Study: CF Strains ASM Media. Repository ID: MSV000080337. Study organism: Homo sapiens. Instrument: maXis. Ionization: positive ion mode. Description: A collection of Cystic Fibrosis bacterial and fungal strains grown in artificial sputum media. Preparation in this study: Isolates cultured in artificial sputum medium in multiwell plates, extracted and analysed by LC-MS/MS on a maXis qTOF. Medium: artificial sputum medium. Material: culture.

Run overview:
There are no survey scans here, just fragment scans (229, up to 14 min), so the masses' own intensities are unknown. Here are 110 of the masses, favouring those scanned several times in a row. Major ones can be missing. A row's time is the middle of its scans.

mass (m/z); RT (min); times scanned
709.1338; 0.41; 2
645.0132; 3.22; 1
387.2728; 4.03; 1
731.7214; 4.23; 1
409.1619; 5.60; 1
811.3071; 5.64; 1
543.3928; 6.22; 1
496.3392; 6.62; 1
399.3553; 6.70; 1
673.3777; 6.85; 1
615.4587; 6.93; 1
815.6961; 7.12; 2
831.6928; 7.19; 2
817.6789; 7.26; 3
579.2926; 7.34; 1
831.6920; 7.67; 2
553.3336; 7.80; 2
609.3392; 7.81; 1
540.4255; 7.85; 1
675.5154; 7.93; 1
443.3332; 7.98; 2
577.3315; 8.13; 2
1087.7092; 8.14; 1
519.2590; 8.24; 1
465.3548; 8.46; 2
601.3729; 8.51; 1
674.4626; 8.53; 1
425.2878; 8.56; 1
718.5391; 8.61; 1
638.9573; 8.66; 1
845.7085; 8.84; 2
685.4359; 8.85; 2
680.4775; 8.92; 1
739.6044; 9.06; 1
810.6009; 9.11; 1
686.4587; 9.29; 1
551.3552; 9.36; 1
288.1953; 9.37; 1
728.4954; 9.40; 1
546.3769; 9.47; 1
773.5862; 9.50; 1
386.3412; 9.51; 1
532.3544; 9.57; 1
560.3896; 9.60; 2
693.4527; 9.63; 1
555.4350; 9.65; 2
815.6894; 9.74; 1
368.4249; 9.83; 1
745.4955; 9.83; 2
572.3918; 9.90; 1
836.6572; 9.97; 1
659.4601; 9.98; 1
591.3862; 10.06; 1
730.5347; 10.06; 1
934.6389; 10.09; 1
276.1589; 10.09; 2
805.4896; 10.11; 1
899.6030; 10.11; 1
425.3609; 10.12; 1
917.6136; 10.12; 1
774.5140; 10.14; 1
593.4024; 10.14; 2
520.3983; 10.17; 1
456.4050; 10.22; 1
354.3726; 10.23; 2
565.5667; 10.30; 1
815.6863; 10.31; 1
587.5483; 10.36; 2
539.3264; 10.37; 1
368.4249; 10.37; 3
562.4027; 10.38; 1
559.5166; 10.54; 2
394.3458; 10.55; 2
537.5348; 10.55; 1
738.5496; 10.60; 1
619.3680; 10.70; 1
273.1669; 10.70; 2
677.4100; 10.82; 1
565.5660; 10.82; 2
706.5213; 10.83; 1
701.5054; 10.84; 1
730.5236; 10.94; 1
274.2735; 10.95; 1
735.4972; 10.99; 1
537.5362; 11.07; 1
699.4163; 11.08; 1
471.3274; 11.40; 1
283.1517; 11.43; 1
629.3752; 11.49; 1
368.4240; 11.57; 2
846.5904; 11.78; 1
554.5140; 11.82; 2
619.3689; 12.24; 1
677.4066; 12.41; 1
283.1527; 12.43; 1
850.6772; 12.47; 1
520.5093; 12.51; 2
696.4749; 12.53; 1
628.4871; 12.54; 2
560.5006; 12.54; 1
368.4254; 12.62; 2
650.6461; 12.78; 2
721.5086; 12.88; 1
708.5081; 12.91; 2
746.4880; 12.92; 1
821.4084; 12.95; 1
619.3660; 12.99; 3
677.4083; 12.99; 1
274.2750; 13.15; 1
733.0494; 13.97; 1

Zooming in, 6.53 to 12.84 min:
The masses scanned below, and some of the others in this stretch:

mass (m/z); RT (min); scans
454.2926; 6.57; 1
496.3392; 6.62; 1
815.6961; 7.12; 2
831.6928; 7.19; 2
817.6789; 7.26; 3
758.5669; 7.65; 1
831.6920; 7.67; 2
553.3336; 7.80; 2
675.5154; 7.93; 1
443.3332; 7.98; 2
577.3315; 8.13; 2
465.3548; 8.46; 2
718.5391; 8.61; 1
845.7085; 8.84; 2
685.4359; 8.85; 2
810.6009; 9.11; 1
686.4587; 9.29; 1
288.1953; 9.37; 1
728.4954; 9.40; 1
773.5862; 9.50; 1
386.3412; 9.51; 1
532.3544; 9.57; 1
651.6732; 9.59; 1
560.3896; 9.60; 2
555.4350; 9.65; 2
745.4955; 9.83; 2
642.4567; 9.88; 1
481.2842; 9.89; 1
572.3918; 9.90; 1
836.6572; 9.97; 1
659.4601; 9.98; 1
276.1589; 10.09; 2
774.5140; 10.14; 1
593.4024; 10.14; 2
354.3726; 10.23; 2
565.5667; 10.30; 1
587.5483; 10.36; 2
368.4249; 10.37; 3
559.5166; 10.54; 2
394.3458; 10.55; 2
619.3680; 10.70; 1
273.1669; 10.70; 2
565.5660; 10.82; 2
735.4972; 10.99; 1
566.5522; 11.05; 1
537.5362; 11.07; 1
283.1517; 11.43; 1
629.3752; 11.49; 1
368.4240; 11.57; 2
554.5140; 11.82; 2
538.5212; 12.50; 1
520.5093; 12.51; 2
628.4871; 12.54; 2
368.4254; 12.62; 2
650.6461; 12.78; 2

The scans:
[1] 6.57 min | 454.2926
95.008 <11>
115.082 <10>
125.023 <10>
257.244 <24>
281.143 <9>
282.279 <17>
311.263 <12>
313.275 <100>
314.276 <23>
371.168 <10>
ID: Level 3: LPE 16:0 | C21H44NO7P | [M+H]+.
Peak assignments: m/z 125.023 C6H5O3+; m/z 282.279 C18H36NO+; m/z 313.275 C19H37O3+

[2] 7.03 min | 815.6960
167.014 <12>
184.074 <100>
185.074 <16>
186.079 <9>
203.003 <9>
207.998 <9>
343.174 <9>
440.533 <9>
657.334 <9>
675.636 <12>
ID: Lipid: SM 42:1;O2 (C47H95N2O6P, [M+H]+).
Peak assignments: m/z 184.074 C5H15NO4P+

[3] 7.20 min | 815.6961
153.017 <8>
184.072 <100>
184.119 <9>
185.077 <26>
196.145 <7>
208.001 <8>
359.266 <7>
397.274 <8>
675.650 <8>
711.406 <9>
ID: Fragments are those of a sphingomyelin. Mass fits SM 42:1;O2, C47H95N2O6P, as [M+H]+.
Peak assignments: m/z 184.072 C5H15NO4P+; m/z 208.001 C5H7NO6P+; m/z 675.650 C40H88N2O3P+

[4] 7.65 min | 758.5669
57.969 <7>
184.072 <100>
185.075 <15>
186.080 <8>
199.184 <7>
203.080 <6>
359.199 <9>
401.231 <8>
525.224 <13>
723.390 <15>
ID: Likely formula C42H80NO8P ([M+H]+, ion C42H81NO8P+). Estimated probability 1.00. Class: Glycerophospholipids.
Peak assignments: m/z 184.072 C5H15NO4P+

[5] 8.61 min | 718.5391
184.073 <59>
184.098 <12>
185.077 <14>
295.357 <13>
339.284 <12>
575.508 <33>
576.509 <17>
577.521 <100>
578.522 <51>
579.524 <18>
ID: The ion is C39H77NO8P+. Estimated probability 1.00. Class: Glycerophospholipids.
Peak assignments: m/z 184.073 C5H15NO4P+; m/z 184.098 C9H14NO3+; m/z 575.508 C37H67O4+; m/z 576.509 C33H71NO4P+; m/z 577.521 C37H69O4+

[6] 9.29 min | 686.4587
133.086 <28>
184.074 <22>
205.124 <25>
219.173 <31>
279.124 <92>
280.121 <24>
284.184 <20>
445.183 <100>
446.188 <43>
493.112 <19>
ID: Tentative composition C40H64NO8+. A better scan would help confirm this. Estimated probability 0.83.
Peak assignments: m/z 219.173 C15H23O+; m/z 279.124 C15H19O5+; m/z 284.184 C15H26NO4+; m/z 445.183 C24H29O8+

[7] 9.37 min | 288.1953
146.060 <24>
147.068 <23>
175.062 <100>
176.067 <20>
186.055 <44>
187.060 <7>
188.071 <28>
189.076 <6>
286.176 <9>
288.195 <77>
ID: The ion is C18H26NO2+. Estimated probability 1.00. Class: Quinolines and derivatives.
Peak assignments: m/z 146.060 C9H8NO+; m/z 188.071 C11H10NO2+; m/z 288.195 C18H26NO2+ (precursor)

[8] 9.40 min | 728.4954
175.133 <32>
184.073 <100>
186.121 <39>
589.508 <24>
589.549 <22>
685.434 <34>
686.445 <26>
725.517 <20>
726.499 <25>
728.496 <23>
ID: Neutral losses: C3H6 to 686.445. No formula scored well. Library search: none.

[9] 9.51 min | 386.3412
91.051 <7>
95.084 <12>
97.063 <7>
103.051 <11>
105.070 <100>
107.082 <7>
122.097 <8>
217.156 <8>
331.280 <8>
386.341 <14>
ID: The ion is C26H44NO+. Estimated probability 0.97.
Peak assignments: m/z 97.063 C6H9O+; m/z 105.070 C8H9+; m/z 122.097 C8H12N+; m/z 386.341 C26H44NO+ (precursor)

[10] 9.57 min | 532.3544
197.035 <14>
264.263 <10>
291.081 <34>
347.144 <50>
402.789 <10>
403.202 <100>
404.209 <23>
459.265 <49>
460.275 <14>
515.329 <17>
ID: Tentative composition C31H51NO4P+. Another ion of the same compound would help confirm this. Estimated probability 0.61.
Peak assignments: m/z 197.035 C9H10O3P+; m/z 347.144 C19H24O4P+; m/z 403.202 C23H32O4P+; m/z 459.265 C27H40O4P+ loss of C4H11N; m/z 515.329 C31H48O4P+ loss of NH3

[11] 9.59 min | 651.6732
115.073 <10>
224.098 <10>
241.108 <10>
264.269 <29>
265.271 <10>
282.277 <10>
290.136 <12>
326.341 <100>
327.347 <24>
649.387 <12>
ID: Possibly a dimer of the ion at 326.341. Tentative formulas, best first: C42H87N2O2+, score 0.10. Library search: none.

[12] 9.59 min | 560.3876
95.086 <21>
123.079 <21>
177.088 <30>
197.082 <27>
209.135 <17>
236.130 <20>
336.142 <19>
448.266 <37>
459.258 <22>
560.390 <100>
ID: Fragments with one fitting formula: 95.086 C7H11+. No formula scored well. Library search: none.

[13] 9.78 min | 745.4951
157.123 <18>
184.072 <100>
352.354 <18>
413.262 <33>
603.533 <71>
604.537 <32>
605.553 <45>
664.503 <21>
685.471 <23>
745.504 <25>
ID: Neutral losses: C2H4O2 to 685.471. Fragments with one fitting formula: 157.123 C9H17O2+. No formula scored well. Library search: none.

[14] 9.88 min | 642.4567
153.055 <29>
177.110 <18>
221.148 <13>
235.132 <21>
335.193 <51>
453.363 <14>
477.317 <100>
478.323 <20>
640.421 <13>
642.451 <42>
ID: No formula scored well. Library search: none.

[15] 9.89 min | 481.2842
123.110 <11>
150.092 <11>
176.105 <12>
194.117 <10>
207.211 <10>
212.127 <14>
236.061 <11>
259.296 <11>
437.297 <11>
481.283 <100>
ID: Tentative composition C30H38N2NaO2+. Another ion of the same compound would help confirm this.

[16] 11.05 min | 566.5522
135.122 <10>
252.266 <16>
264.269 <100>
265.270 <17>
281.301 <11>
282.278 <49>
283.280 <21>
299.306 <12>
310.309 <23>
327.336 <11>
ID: ceramide; Cer 18:1;O2/18:0; C36H71NO3; [M+H]+. Double-bond positions are not determined.
Peak assignments: m/z 264.269 C18H34N+; m/z 282.278 C18H36NO+; m/z 310.309 C20H40NO+

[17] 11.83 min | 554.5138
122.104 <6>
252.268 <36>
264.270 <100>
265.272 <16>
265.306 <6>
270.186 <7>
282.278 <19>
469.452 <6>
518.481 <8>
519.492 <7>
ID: Likely formula C34H67NO4 ([M+H]+, ion C34H68NO4+). Estimated probability 0.91.
Peak assignments: m/z 252.268 C17H34N+; m/z 264.270 C18H34N+; m/z 282.278 C18H36NO+

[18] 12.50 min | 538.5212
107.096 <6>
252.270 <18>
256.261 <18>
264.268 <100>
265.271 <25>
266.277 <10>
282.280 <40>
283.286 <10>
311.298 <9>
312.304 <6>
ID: Lipid: Cer 18:1;O2/16:0 (C34H67NO3, [M+H]+). Double-bond positions are not determined.
Peak assignments: m/z 252.270 C17H34N+; m/z 264.268 C18H34N+; m/z 282.280 C18H36NO+

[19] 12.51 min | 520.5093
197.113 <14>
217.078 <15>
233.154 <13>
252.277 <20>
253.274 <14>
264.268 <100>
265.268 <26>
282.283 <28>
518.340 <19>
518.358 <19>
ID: Appears at about the same time as scan 18, and together they fit one molecule, C34H67NO3, as [M+H]+ there and [M+H-H2O]+ here. Fragments are those of a ceramide. Mass fits Cer 18:1;O2/16:0, C34H67NO3, as [M+H-H2O]+.
Peak assignments: m/z 264.268 C18H34N+

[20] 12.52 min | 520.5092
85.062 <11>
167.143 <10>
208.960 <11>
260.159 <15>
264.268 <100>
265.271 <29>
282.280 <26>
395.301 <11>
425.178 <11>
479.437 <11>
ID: Elutes with scan 18, and the two masses fit one molecule, C34H67NO3, as [M+H]+ there and [M+H-H2O]+ here. Lipid: Cer 18:1;O2/16:0 (C34H67NO3, [M+H-H2O]+).
Peak assignments: m/z 167.143 C11H19O+; m/z 264.268 C18H34N+; m/z 282.280 C18H36NO+

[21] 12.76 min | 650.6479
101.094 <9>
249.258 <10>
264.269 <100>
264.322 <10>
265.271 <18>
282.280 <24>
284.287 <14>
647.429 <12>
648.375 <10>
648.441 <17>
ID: Lipid: Cer 18:1;O2/24:0 (C42H83NO3, [M+H]+).
Peak assignments: m/z 249.258 C18H33+; m/z 264.269 C18H34N+; m/z 282.280 C18H36NO+

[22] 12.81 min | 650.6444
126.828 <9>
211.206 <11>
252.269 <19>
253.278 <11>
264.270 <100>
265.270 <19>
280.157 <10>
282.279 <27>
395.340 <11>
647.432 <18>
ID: Fragments are those of a ceramide. Mass fits Cer 18:1;O2/24:0, C42H83NO3, as [M+H]+.
Peak assignments: m/z 211.206 C14H27O+; m/z 252.269 C17H34N+; m/z 264.270 C18H34N+; m/z 282.279 C18H36NO+

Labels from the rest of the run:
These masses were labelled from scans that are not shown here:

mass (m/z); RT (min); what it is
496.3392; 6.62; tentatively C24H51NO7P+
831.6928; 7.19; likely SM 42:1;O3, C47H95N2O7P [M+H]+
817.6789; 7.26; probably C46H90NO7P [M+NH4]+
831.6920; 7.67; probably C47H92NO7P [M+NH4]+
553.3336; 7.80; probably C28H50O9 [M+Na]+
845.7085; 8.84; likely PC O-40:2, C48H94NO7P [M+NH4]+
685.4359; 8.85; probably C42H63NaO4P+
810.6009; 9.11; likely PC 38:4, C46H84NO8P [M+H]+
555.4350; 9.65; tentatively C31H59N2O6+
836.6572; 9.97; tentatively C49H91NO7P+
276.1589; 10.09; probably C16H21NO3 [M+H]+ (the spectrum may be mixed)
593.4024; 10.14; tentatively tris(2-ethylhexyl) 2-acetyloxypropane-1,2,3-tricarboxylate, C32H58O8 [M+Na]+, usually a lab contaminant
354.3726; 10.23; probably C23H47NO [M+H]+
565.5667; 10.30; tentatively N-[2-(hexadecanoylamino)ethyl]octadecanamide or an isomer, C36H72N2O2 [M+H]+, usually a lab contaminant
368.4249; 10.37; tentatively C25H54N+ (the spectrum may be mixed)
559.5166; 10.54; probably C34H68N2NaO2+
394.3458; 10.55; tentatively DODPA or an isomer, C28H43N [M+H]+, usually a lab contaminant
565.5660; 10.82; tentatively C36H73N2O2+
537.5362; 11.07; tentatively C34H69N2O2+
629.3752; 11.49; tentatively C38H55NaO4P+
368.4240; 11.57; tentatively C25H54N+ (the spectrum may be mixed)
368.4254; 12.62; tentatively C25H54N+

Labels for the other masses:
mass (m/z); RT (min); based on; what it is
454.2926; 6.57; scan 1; LPE 16:0, C21H44NO7P [M+H]+
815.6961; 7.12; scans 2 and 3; SM 42:1;O2, C47H95N2O6P [M+H]+
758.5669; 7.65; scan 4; probably C42H80NO8P [M+H]+
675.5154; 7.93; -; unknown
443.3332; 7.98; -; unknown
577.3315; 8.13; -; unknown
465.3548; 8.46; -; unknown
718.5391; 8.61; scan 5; C39H77NO8P+
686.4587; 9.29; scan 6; tentatively C40H64NO8+
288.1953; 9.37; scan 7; C18H26NO2+
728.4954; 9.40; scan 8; unknown
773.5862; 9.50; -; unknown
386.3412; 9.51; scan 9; C26H44NO+
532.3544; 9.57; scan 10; tentatively C31H51NO4P+
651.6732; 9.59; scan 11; unknown
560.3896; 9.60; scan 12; unknown
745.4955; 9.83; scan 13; unknown
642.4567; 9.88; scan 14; unknown
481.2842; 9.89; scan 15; tentatively C30H38N2NaO2+
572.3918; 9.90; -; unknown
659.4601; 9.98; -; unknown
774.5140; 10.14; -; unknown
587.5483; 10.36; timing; probably [M+Na]+ of the molecule that gives 565.5667 (tentatively N-[2-(hexadecanoylamino)ethyl]octadecanamide or an isomer), usually a lab contaminant
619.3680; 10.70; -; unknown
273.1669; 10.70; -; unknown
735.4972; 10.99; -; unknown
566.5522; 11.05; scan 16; Cer 18:1;O2/18:0, C36H71NO3 [M+H]+
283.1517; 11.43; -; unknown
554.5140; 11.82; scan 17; probably C34H67NO4 [M+H]+
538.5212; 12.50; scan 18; Cer 18:1;O2/16:0, C34H67NO3 [M+H]+
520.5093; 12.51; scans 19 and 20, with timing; probably [M+H-H2O]+ of the molecule that gives 538.5212 (Cer 18:1;O2/16:0)
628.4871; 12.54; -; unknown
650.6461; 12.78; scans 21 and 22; Cer 18:1;O2/24:0, C42H83NO3 [M+H]+

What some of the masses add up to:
- At 10.30 min, 2 masses probably come from one molecule, tentatively N-[2-(hexadecanoylamino)ethyl]octadecanamide or an isomer (C36H72N2O2), usually a lab contaminant: 565.5667 [M+H]+ and 587.5483 [M+Na]+.
- At 12.50 min, 2 masses probably come from one molecule, Cer 18:1;O2/16:0 (C34H67NO3): 538.5212 [M+H]+ and 520.5093 [M+H-H2O]+.